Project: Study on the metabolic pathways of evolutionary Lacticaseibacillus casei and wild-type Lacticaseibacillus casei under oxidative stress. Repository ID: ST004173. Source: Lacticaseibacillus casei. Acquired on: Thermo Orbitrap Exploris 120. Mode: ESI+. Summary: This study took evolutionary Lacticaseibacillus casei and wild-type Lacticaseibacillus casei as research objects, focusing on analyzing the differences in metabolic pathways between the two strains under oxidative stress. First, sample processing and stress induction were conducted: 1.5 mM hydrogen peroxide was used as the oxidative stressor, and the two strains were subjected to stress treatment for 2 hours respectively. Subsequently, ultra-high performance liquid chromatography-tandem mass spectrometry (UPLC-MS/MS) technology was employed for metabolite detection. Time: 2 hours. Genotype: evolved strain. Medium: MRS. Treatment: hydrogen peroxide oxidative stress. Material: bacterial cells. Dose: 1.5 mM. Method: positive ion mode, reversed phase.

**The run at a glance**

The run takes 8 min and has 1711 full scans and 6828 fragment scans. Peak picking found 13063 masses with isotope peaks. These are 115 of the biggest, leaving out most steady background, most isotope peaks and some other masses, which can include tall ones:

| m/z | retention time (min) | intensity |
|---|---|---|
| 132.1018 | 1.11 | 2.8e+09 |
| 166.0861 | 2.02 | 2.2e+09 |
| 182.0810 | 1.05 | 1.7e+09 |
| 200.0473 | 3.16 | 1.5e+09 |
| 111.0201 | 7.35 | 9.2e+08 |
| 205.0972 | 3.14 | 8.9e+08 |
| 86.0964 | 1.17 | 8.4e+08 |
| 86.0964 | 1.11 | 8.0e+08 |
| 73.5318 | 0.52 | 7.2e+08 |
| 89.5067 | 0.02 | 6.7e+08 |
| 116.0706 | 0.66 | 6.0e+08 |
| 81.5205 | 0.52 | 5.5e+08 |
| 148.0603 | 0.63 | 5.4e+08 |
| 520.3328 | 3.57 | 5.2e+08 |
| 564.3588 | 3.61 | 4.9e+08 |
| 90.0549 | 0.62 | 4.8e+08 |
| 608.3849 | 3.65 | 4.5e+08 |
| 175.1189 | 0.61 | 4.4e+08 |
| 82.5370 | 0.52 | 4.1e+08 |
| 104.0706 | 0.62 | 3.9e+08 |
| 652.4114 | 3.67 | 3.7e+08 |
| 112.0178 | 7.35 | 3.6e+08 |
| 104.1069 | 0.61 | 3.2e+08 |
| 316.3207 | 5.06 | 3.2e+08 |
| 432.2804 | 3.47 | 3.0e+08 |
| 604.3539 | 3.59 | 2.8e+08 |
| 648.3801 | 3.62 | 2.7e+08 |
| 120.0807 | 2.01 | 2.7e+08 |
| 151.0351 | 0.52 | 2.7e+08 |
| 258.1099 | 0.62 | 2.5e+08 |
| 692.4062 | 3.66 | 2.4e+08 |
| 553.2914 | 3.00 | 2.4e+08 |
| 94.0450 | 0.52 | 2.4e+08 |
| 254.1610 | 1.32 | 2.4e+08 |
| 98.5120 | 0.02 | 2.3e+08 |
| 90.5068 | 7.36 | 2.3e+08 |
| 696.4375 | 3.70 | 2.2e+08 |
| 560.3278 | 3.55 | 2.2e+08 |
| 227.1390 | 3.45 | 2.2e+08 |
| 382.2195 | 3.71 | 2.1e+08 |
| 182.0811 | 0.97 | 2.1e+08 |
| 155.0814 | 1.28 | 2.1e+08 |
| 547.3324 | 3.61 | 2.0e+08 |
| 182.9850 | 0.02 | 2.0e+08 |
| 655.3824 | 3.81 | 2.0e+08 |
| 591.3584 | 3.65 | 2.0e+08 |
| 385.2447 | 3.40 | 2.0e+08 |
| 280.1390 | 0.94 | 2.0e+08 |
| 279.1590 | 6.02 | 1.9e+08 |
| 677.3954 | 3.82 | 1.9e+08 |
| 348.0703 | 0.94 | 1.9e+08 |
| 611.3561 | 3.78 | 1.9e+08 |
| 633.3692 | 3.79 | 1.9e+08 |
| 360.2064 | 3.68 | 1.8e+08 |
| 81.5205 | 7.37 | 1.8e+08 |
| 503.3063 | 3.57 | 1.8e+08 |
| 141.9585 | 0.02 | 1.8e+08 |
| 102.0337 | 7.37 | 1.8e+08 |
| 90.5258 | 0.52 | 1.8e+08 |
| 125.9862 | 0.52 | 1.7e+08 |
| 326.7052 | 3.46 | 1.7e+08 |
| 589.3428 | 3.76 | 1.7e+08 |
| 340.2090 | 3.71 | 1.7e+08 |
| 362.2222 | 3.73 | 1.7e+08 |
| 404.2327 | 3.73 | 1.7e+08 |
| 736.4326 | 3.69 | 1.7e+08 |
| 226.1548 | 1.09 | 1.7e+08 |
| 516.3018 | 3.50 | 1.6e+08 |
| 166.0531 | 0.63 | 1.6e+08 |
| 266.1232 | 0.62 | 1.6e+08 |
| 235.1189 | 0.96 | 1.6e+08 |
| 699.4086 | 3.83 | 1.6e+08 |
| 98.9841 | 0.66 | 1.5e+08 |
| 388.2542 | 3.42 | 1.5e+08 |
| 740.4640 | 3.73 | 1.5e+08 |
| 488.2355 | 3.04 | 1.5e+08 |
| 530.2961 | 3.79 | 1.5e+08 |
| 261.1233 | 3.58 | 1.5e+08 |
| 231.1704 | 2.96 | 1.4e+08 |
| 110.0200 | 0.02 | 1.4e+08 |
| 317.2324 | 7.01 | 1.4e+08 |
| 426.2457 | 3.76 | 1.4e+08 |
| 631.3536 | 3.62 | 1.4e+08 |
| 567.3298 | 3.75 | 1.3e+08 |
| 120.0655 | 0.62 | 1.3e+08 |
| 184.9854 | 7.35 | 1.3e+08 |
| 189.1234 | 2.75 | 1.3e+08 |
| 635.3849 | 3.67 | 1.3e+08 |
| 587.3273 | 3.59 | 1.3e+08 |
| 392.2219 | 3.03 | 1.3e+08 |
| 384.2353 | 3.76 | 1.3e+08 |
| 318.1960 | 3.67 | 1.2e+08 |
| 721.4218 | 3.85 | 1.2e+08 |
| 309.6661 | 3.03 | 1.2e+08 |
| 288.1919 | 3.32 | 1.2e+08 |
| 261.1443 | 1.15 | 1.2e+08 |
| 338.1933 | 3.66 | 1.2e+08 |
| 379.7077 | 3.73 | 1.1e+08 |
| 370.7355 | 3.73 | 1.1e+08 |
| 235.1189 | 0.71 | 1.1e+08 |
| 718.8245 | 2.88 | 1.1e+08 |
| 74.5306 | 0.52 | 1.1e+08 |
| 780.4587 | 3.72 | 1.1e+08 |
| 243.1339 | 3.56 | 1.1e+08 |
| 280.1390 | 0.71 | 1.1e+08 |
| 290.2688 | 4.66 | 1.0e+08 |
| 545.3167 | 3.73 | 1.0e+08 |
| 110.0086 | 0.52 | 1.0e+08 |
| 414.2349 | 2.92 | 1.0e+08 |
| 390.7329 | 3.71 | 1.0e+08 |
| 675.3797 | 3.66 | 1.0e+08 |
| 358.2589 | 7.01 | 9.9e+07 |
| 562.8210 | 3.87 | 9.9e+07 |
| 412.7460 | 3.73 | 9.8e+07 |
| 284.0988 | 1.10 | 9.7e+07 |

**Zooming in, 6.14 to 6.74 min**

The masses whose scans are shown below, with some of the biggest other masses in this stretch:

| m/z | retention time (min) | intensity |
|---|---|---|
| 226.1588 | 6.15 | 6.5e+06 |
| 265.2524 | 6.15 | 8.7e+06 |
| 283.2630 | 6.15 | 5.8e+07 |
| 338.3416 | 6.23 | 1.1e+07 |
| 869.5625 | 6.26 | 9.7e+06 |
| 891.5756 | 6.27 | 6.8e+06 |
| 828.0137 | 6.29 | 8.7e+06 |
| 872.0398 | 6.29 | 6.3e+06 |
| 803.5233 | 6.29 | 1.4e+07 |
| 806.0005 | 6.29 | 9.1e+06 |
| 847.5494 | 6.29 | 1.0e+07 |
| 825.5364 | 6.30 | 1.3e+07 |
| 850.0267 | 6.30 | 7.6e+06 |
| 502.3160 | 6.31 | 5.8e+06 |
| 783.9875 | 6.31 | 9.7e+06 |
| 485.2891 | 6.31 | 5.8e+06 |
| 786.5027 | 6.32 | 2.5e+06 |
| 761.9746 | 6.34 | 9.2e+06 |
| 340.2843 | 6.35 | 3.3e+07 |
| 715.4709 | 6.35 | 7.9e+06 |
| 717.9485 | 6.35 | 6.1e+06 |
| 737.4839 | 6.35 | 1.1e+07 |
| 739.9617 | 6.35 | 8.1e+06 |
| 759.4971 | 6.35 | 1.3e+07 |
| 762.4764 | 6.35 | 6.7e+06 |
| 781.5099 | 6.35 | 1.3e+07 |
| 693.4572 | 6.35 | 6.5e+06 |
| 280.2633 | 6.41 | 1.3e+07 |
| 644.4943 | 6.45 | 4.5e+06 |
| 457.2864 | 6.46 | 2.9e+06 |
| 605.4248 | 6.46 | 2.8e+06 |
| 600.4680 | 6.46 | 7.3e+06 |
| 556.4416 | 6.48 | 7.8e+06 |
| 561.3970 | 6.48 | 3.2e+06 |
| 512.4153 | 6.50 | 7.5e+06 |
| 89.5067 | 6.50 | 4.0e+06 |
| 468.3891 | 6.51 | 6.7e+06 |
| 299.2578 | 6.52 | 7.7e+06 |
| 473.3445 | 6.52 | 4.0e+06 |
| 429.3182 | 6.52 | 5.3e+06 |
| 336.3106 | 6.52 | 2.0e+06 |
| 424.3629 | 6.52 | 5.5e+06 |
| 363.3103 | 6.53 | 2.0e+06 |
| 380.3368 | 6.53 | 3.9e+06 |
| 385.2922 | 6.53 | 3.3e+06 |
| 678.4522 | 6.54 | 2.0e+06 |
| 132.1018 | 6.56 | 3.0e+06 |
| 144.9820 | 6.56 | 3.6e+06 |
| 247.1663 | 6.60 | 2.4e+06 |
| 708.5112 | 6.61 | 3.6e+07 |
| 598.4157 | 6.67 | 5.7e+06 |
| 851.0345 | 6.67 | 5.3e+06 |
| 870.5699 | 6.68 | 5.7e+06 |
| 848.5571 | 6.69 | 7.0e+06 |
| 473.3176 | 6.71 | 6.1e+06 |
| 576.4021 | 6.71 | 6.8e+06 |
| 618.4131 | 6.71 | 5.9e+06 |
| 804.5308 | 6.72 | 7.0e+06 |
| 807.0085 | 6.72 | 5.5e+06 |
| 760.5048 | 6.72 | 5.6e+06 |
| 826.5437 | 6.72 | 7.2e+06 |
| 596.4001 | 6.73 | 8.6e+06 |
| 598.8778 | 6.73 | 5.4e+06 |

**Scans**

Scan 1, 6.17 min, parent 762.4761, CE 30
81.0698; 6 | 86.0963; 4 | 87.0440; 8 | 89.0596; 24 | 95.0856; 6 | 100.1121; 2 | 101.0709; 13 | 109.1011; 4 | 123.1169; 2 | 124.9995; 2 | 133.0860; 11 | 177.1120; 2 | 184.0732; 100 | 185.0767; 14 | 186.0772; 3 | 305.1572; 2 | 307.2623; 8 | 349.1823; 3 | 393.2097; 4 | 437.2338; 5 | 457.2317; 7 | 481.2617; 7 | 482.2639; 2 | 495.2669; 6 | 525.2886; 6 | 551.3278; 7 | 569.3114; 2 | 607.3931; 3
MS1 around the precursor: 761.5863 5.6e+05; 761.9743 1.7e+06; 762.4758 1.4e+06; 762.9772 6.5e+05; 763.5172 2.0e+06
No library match. No confident formula. Fragments with one fitting formula: 133.0860 C6H13O3+, 101.0709 C4H9N2O+, 95.0856 C7H11+, 89.0596 C4H9O2+, 87.0440 C4H7O2+, 81.0698 C6H9+. Commonly read as 89.0596 (polyethylene glycol unit), though other structures fit. The spectrum may be mixed.

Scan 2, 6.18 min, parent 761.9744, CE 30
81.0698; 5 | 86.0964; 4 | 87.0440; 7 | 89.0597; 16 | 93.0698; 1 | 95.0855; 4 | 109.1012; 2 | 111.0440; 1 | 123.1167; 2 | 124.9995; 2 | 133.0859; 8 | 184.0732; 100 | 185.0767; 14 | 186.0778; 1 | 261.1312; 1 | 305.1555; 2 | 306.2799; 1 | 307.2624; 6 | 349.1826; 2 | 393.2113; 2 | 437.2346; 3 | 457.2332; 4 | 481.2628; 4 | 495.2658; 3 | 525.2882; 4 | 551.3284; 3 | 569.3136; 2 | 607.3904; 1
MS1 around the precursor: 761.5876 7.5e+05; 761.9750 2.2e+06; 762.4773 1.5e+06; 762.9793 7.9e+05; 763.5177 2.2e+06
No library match. No confident formula. Fragments with one fitting formula: 133.0859 C6H13O3+, 89.0597 C4H9O2+, 87.0440 C4H7O2+. Commonly read as 89.0597 (polyethylene glycol unit), though other structures fit. The spectrum may be mixed.

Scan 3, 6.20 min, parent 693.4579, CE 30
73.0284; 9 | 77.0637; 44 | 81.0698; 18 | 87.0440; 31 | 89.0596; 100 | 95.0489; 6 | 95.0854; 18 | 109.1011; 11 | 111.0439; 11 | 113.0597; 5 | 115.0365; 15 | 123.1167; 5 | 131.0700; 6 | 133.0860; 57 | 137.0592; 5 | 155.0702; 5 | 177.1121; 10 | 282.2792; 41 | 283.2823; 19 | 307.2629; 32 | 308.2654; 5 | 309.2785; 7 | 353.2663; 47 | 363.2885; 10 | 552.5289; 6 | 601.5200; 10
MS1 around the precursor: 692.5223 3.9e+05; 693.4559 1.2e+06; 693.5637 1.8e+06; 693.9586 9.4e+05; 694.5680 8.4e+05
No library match. No confident formula. Fragments with one fitting formula: 133.0860 C6H13O3+, 131.0700 C6H11O3+, 111.0439 C6H7O2+, 109.1011 C8H13+, 95.0854 C7H11+, 95.0489 C6H7O+, 89.0596 C4H9O2+, 87.0440 C4H7O2+, 81.0698 C6H9+, 73.0284 C3H5O2+. Commonly read as 133.0860 (polyethylene glycol unit), 89.0596 (polyethylene glycol unit), though other structures fit. The spectrum may be mixed.

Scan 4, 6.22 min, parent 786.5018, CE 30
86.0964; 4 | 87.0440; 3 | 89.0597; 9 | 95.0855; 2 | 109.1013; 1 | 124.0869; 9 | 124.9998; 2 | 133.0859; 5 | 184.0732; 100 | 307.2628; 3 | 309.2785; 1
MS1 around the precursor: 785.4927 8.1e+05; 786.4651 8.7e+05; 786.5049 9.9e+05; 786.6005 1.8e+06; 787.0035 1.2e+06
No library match. No confident formula. Fragments with one fitting formula: 133.0859 C6H13O3+, 124.0869 C6H10N3+, 89.0597 C4H9O2+. The spectrum may be mixed.

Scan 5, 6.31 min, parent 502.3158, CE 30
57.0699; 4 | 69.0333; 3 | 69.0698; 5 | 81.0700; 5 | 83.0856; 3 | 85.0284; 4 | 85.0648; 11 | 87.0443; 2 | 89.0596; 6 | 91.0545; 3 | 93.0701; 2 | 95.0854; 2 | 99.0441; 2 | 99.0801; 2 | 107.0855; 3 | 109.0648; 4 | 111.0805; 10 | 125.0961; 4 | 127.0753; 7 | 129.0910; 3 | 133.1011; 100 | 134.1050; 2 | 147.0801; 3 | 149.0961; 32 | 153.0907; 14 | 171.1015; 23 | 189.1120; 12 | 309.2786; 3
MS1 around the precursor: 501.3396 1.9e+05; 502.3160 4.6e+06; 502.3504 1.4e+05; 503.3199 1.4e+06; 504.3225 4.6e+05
[M+NH4]+ of C29H40O6, probably CCCc1ccc(C2OC(C(O)CO)C3OC(c4ccc(CCC)cc4)OC(CCC)C3O2)cc1. Estimated probability 0.80. Class: Benzene and substituted derivatives.
Annotated peaks:
m/z 57.0699 C4H9+
m/z 69.0698 C5H9+
m/z 81.0700 C6H9+
m/z 85.0648 C5H9O+
m/z 111.0805 C7H11O+
m/z 127.0753 C7H11O2+
m/z 133.1011 C10H13+
m/z 149.0961 C10H13O+
m/z 153.0907 C9H13O2+
m/z 171.1015 C9H15O3+
m/z 189.1120 C9H17O4+
Structure candidates for C29H40O6 [M+NH4]+, most likely first:
CCCc1ccc(C2OC(C(O)CO)C3OC(c4ccc(CCC)cc4)OC(CCC)C3O2)cc1 80%
other 20%

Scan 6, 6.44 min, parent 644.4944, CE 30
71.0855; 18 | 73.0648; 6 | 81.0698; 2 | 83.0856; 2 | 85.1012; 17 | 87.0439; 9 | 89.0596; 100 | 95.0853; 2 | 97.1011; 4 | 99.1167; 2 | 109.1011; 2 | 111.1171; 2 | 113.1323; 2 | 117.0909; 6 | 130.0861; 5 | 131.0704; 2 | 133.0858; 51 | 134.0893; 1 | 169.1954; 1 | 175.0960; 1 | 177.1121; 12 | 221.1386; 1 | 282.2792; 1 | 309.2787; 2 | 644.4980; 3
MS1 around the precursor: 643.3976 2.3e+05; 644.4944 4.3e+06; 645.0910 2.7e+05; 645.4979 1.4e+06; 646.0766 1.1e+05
Tentatively CCCCCCCCCCCCOCCOCCOCCOCCOCCOCCOCCOCCOCCOCCO or a related isomer (C32H66O11, [M+NH4]+). Estimated probability 0.52.
Annotated peaks:
m/z 71.0855 C5H11+
m/z 73.0648 C4H9O+
m/z 85.1012 C6H13+
m/z 87.0439 C4H7O2+
m/z 89.0596 C4H9O2+
m/z 117.0909 C6H13O2+
m/z 133.0858 C6H13O3+
m/z 177.1121 C8H17O4+
m/z 644.4980 C32H70NO11+ (precursor)

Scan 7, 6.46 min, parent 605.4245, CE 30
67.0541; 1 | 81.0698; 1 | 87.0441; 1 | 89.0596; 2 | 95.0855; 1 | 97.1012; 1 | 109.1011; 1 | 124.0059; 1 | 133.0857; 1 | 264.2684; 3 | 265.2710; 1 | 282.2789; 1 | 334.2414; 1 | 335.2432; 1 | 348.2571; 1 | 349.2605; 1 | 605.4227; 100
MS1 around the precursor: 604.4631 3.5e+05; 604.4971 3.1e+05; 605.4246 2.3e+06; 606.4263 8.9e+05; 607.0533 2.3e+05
Ion formula C30H62NaO10+; adduct and structure open. Estimated probability 0.98. Class: Organooxygen compounds. This ion alone may not settle the call.
Annotated peaks:
m/z 67.0541 C5H7+
m/z 81.0698 C6H9+
m/z 87.0441 C4H7O2+
m/z 89.0596 C4H9O2+
m/z 95.0855 C7H11+
m/z 97.1012 C7H13+
m/z 109.1011 C8H13+
m/z 133.0857 C6H13O3+
m/z 335.2432 C17H35O6+
m/z 605.4227 C30H62NaO10+ (precursor)

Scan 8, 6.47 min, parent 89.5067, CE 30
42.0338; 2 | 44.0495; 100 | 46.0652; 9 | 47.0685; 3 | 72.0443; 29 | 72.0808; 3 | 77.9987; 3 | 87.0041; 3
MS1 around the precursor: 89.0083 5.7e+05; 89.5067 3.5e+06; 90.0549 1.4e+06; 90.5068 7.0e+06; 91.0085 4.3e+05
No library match. No confident formula.

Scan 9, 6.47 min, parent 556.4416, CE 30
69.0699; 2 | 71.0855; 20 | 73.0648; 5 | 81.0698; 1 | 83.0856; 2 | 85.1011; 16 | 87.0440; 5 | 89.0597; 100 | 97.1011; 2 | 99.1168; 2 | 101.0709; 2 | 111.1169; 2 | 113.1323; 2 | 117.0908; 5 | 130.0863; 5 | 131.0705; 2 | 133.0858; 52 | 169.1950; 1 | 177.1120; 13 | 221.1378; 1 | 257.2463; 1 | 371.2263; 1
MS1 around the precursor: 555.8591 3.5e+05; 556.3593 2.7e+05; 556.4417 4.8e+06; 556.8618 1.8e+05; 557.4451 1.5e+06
Tentatively Octaethylene glycol monododecyl ether, CCCCCCCCCCCCOCCOCCOCCOCCOCCOCCOCCOCCO or a related isomer (C28H58O9, [M+NH4]+). Estimated probability 0.57. Class: Organooxygen compounds.
Annotated peaks:
m/z 71.0855 C5H11+
m/z 73.0648 C4H9O+
m/z 85.1011 C6H13+
m/z 87.0440 C4H7O2+
m/z 89.0597 C4H9O2+
m/z 117.0908 C6H13O2+
m/z 133.0858 C6H13O3+
m/z 177.1120 C8H17O4+

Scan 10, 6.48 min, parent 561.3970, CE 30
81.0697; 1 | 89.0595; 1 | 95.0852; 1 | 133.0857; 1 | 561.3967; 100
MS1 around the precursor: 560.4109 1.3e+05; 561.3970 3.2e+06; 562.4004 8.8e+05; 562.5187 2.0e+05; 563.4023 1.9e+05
Appears at about the same time as scan 9, and the two masses fit one molecule, C28H58O9, as [M+NH4]+ there and [M+Na]+ here. Tentatively Octaethylene glycol monododecyl ether, CCCCCCCCCCCCOCCOCCOCCOCCOCCOCCOCCOCCO or a related isomer (C28H58O9, [M+Na]+). Estimated probability 0.53. Class: Organooxygen compounds. This ion alone may not settle the call.
Annotated peaks:
m/z 81.0697 C6H9+
m/z 89.0595 C4H9O2+
m/z 95.0852 C7H11+
m/z 133.0857 C6H13O3+
m/z 561.3967 C28H58NaO9+ (precursor)

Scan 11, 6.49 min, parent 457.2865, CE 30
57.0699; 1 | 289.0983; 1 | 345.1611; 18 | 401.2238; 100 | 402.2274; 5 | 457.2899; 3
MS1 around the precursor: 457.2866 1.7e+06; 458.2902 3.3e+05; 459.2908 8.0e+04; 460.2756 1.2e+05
C28H42O3P+; most likely C28H41O3P as [M+H]+. No structure assigned. Estimated probability 0.71.
Annotated peaks:
m/z 345.1611 C20H26O3P+
m/z 401.2238 C24H34O3P+ (C4H8 lost)
m/z 457.2899 C28H42O3P+ (precursor)
Structure candidates for C28H41O3P [M+H]+, most likely first:
CC(C)(C)c1cc(C(C)(C)C)c2op(O)oc3c(C(C)(C)C)cc(C(C)(C)C)cc3c2c1 27%
other 73%

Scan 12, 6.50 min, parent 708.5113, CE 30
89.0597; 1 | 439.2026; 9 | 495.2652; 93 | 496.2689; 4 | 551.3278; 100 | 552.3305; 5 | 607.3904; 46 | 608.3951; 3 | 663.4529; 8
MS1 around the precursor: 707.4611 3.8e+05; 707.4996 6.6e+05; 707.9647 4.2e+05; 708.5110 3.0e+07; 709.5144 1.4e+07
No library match. Tentative formulas, best first: C44H71NO4P+ 0.30.

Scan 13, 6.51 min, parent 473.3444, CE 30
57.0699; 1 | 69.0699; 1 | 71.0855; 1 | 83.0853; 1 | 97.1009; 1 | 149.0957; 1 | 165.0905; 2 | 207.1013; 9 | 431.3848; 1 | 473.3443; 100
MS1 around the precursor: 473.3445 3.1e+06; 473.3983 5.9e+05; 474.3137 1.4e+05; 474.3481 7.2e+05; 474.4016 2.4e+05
Ion formula C24H50NaO7+; adduct and structure open. This ion alone may not settle the call.

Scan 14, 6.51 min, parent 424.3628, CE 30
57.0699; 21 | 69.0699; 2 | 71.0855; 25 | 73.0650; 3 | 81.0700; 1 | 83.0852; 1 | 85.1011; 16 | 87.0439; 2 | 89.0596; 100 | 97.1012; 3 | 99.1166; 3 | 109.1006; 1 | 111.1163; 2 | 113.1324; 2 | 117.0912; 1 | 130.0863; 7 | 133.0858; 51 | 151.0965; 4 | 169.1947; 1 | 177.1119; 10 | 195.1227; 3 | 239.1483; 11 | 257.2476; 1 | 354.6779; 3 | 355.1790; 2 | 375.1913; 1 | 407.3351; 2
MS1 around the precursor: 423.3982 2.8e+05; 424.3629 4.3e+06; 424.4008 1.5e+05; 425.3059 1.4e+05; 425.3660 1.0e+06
Tentatively Laureth-5, CCCCCCCCCCCCOCCOCCOCCOCCOCCO or a related isomer (C22H46O6, [M+NH4]+). Estimated probability 0.69. Class: Organooxygen compounds.
Annotated peaks:
m/z 57.0699 C4H9+
m/z 71.0855 C5H11+
m/z 85.1011 C6H13+
m/z 151.0965 C6H15O4+
m/z 239.1483 C10H23O6+

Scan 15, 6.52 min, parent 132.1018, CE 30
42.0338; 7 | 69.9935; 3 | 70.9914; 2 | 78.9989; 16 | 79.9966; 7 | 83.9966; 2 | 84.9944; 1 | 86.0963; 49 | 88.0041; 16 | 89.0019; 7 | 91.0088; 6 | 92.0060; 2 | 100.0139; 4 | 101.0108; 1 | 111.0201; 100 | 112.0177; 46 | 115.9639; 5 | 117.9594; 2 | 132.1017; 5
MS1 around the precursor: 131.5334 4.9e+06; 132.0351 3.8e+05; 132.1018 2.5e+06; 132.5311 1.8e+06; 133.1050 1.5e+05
Ion formula C6H14NO2+; adduct and structure open. Some main peaks are unassigned, so the spectrum may be mixed. The spectrum may be mixed.

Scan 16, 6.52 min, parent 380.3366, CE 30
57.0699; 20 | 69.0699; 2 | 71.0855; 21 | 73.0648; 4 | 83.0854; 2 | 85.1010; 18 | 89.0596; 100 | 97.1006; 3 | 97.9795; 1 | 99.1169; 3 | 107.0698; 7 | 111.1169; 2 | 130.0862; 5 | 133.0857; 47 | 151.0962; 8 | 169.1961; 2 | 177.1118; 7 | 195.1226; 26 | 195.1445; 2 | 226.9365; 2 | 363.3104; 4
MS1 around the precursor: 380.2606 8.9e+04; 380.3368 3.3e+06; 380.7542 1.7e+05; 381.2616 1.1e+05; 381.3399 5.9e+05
Likely 3,6,9,12-Tetraoxatetracosan-1-ol, CCCCCCCCCCCCOCCOCCOCCOCCO or a close isomer (C20H42O5, [M+NH4]+). Estimated probability 0.81.
Annotated peaks:
m/z 57.0699 C4H9+
m/z 71.0855 C5H11+
m/z 73.0648 C4H9O+
m/z 85.1010 C6H13+
m/z 107.0698 C4H11O3+
m/z 151.0962 C6H15O4+
m/z 195.1226 C8H19O5+
m/z 363.3104 C20H43O5+ (NH3 lost)

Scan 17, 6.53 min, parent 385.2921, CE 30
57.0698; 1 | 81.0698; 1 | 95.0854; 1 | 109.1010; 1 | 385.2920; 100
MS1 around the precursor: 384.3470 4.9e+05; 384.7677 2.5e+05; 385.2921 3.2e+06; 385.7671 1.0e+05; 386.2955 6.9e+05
Comes out with scan 16, and together they fit one molecule, C20H42O5, as [M+NH4]+ there and [M+Na]+ here. Likely 3,6,9,12-Tetraoxatetracosan-1-ol, CCCCCCCCCCCCOCCOCCOCCOCCO or a close isomer (C20H42O5, [M+Na]+). This ion alone may not settle the call. Estimated probability 0.84.
Annotated peaks:
m/z 57.0698 C4H9+
m/z 81.0698 C6H9+
m/z 95.0854 C7H11+
m/z 109.1010 C8H13+
m/z 385.2920 C20H42NaO5+ (precursor)

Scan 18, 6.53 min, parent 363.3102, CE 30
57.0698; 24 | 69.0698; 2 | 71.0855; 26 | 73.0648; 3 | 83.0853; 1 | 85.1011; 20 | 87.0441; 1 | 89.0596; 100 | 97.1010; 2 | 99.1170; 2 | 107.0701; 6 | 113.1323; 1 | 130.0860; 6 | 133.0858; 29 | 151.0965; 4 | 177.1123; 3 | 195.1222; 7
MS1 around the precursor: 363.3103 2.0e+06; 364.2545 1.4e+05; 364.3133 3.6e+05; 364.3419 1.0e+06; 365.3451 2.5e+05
Elutes with scan 16, and together they fit one molecule, C20H42O5, as [M+NH4]+ there and [M+H]+ here. C20H42O5, seen as [M+H]+. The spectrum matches 3,6,9,12-Tetraoxatetracosan-1-ol, CCCCCCCCCCCCOCCOCCOCCOCCO (MSI level 2). Chain isomers are possible.
Annotated peaks:
m/z 57.0698 C4H9+
m/z 69.0698 C5H9+
m/z 71.0855 C5H11+
m/z 73.0648 C4H9O+
m/z 83.0853 C6H11+
m/z 85.1011 C6H13+
m/z 87.0441 C4H7O2+
m/z 97.1010 C7H13+
m/z 99.1170 C7H15+
m/z 107.0701 C4H11O3+
m/z 113.1323 C8H17+
m/z 151.0965 C6H15O4+
m/z 195.1222 C8H19O5+

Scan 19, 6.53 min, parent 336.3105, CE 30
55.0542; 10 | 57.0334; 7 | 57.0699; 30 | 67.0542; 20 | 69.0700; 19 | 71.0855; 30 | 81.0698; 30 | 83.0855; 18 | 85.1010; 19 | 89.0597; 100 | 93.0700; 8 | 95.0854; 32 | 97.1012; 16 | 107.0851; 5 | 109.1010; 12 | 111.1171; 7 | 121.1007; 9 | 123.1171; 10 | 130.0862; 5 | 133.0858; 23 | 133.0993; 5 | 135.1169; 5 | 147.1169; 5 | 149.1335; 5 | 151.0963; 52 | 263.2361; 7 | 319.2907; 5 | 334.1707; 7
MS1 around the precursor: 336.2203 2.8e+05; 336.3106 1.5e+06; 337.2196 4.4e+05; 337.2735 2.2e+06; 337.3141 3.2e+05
Likely Triethylene Glycol Monododecyl Ether, CCCCCCCCCCCCOCCOCCOCCO or a close isomer (C18H38O4, [M+NH4]+). Estimated probability 0.75. Class: Organooxygen compounds.
Annotated peaks:
m/z 55.0542 C4H7+
m/z 57.0334 C3H5O+
m/z 57.0699 C4H9+
m/z 67.0542 C5H7+
m/z 69.0700 C5H9+
m/z 71.0855 C5H11+
m/z 81.0698 C6H9+
m/z 83.0855 C6H11+
m/z 85.1010 C6H13+
m/z 93.0700 C7H9+
m/z 95.0854 C7H11+
m/z 97.1012 C7H13+
m/z 107.0851 C8H11+
m/z 109.1010 C8H13+
m/z 111.1171 C8H15+
m/z 121.1007 C9H13+
m/z 123.1171 C9H15+
m/z 135.1169 C10H15+
m/z 147.1169 C11H15+
m/z 151.0963 C6H15O4+

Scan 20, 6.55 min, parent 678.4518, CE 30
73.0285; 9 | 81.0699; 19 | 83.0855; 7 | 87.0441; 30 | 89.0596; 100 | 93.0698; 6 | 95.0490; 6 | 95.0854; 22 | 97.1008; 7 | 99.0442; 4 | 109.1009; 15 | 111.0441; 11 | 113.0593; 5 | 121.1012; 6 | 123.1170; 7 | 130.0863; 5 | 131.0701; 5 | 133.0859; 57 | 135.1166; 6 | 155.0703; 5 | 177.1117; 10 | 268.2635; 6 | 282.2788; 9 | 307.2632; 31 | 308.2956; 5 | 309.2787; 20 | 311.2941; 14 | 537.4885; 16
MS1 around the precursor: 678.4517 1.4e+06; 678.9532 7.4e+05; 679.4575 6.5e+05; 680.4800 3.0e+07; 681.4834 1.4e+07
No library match. No confident formula. Fragments with one fitting formula: 155.0703 C8H11O3+, 135.1166 C10H15+, 133.0859 C6H13O3+, 131.0701 C6H11O3+, 130.0863 C6H12NO2+, 123.1170 C9H15+, 121.1012 C9H13+, 111.0441 C6H7O2+, 109.1009 C8H13+, 97.1008 C7H13+, 95.0854 C7H11+, 95.0490 C6H7O+, 93.0698 C7H9+, 89.0596 C4H9O2+, 87.0441 C4H7O2+, 83.0855 C6H11+, 81.0699 C6H9+, 73.0285 C3H5O2+. Commonly read as 133.0859 (polyethylene glycol unit), 89.0596 (polyethylene glycol unit), though other structures fit. The spectrum may be mixed.

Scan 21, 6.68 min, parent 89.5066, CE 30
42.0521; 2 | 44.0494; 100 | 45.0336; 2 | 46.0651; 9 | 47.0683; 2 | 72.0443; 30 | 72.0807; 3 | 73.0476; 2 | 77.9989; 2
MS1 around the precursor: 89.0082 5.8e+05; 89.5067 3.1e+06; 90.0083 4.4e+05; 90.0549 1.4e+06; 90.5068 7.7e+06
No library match. No confident formula. The spectrum may be mixed.

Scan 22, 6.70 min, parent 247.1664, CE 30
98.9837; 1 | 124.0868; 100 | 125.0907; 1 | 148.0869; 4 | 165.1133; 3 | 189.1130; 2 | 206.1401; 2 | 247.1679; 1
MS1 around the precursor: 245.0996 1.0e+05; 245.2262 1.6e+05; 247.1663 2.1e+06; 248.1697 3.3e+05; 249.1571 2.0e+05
Best ion formula, uncertain: C12H19N6+. Estimated probability 0.74.
Annotated peaks:
m/z 124.0868 C6H10N3+
m/z 247.1679 C12H19N6+ (precursor)

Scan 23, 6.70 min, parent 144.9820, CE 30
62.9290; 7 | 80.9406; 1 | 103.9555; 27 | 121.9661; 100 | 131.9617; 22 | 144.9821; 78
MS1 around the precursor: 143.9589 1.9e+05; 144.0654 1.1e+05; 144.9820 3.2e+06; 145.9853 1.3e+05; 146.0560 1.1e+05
Reads as inorganic or metal-containing ion. Estimated probability 0.80.

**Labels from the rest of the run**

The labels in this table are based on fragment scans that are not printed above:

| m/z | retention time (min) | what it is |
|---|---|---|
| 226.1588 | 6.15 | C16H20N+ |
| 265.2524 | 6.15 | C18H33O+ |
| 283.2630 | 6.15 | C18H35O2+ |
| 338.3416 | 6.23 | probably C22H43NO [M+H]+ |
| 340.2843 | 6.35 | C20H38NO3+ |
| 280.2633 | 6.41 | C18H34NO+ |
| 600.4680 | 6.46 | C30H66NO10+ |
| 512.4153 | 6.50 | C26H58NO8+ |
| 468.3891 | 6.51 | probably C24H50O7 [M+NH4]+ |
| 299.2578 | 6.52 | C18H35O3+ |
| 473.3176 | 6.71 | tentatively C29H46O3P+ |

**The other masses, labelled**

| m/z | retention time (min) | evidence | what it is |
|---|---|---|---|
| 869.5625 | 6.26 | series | likely an ethoxylated polymer, in a series with steps of C2H4O |
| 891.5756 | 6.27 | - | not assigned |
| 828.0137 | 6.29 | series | likely an ethoxylated polymer, in a series with steps of C2H4O |
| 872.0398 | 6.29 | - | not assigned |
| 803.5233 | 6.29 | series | likely an ethoxylated polymer, in a series with steps of C2H4O |
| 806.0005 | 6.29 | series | likely an ethoxylated polymer, in a series with steps of C2H4O |
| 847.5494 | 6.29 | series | likely an ethoxylated polymer, in a series with steps of C2H4O |
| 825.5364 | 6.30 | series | likely an ethoxylated polymer, in a series with steps of C2H4O |
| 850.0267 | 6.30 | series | likely an ethoxylated polymer, in a series with steps of C2H4O |
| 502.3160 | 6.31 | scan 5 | likely CCCc1ccc(C2OC(C(O)CO)C3OC(c4ccc(CCC)cc4)OC(CCC)C3O2)cc1, C29H40O6 [M+NH4]+ |
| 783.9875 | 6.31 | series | likely an ethoxylated polymer, in a series with steps of C2H4O |
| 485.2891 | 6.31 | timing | probably [M+H]+ of the molecule that gives 502.3160 (C29H40O6) |
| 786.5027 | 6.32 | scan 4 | not assigned |
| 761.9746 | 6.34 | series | likely an ethoxylated polymer, in a series with steps of C2H4O |
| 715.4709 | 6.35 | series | likely an ethoxylated polymer, in a series with steps of C2H4O |
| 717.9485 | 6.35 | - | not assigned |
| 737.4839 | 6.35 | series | likely an ethoxylated polymer, in a series with steps of C2H4O |
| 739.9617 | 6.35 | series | likely an ethoxylated polymer, in a series with steps of C2H4O |
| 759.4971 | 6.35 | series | likely an ethoxylated polymer, in a series with steps of C2H4O |
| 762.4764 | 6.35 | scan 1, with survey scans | probably an isotope peak of 761.9746 |
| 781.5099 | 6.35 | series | likely an ethoxylated polymer, in a series with steps of C2H4O |
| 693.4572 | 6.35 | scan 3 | not assigned |
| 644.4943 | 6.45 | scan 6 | tentatively CCCCCCCCCCCCOCCOCCOCCOCCOCCOCCOCCOCCOCCOCCO or an isomer, C32H66O11 [M+NH4]+, usually a lab contaminant |
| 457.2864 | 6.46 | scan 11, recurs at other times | probably C28H41O3P [M+H]+ (perhaps background, or a peak's tail) |
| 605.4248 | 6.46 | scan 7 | probably C30H62NaO10+ |
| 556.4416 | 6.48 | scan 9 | tentatively Octaethylene glycol monododecyl ether or an isomer, C28H58O9 [M+NH4]+, usually a lab contaminant |
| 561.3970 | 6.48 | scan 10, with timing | probably [M+Na]+ of the molecule that gives 556.4416 (tentatively Octaethylene glycol monododecyl ether or an isomer), usually a lab contaminant |
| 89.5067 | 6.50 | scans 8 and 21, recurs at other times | not assigned (perhaps background, or a peak's tail) |
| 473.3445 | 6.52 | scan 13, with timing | probably [M+Na]+ of the molecule that gives 468.3891 (C24H50O7) |
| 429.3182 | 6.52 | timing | probably [M+Na]+ of the molecule that gives 424.3629 (tentatively Laureth-5 or an isomer), usually a lab contaminant |
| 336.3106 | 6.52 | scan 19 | likely Triethylene Glycol Monododecyl Ether or an isomer, C18H38O4 [M+NH4]+, usually a lab contaminant |
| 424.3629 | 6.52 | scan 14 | tentatively Laureth-5 or an isomer, C22H46O6 [M+NH4]+, usually a lab contaminant |
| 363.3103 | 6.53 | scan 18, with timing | probably [M+H]+ of the molecule that gives 380.3368 (likely 3,6,9,12-Tetraoxatetracosan-1-ol or an isomer), usually a lab contaminant |
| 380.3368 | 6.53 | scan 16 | likely 3,6,9,12-Tetraoxatetracosan-1-ol or an isomer, C20H42O5 [M+NH4]+, usually a lab contaminant |
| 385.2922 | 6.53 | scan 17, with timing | probably [M+Na]+ of the molecule that gives 380.3368 (likely 3,6,9,12-Tetraoxatetracosan-1-ol or an isomer), usually a lab contaminant |
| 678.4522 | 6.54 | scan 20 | not assigned |
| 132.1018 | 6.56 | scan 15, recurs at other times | probably C6H14NO2+ (the spectrum may be mixed) (perhaps background, or a peak's tail) |
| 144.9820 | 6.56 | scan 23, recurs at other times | probably an inorganic or metal-containing ion (perhaps background, or a peak's tail) |
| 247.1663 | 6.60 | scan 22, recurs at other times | tentatively C12H19N6+ (perhaps background, or a peak's tail) |
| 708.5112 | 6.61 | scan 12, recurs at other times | not assigned (perhaps background, or a peak's tail) |
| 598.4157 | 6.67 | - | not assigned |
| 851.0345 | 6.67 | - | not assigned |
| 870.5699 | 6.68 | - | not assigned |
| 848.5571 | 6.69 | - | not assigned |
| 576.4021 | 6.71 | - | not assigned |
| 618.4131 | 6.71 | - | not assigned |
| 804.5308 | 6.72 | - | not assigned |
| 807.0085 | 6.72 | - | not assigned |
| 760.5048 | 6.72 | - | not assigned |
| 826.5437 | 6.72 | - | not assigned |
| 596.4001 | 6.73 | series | likely an ethoxylated polymer, in a series with steps of C2H4O |
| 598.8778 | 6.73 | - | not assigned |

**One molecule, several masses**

- At 6.31 min, 2 masses probably come from one molecule, likely CCCc1ccc(C2OC(C(O)CO)C3OC(c4ccc(CCC)cc4)OC(CCC)C3O2)cc1 (C29H40O6): 502.3160 [M+NH4]+ and 485.2891 [M+H]+.
- At 6.48 min, 2 masses probably come from one molecule, tentatively Octaethylene glycol monododecyl ether or an isomer (C28H58O9), usually a lab contaminant: 556.4416 [M+NH4]+ and 561.3970 [M+Na]+.
- At 6.51 min, 2 masses probably come from one molecule, C24H50O7: 468.3891 [M+NH4]+ and 473.3445 [M+Na]+.
- At 6.52 min, 2 masses probably come from one molecule, tentatively Laureth-5 or an isomer (C22H46O6), usually a lab contaminant: 424.3629 [M+NH4]+ and 429.3182 [M+Na]+.
- At 6.53 min, 3 masses probably come from one molecule, likely 3,6,9,12-Tetraoxatetracosan-1-ol or an isomer (C20H42O5), usually a lab contaminant: 380.3368 [M+NH4]+, 363.3103 [M+H]+ and 385.2922 [M+Na]+.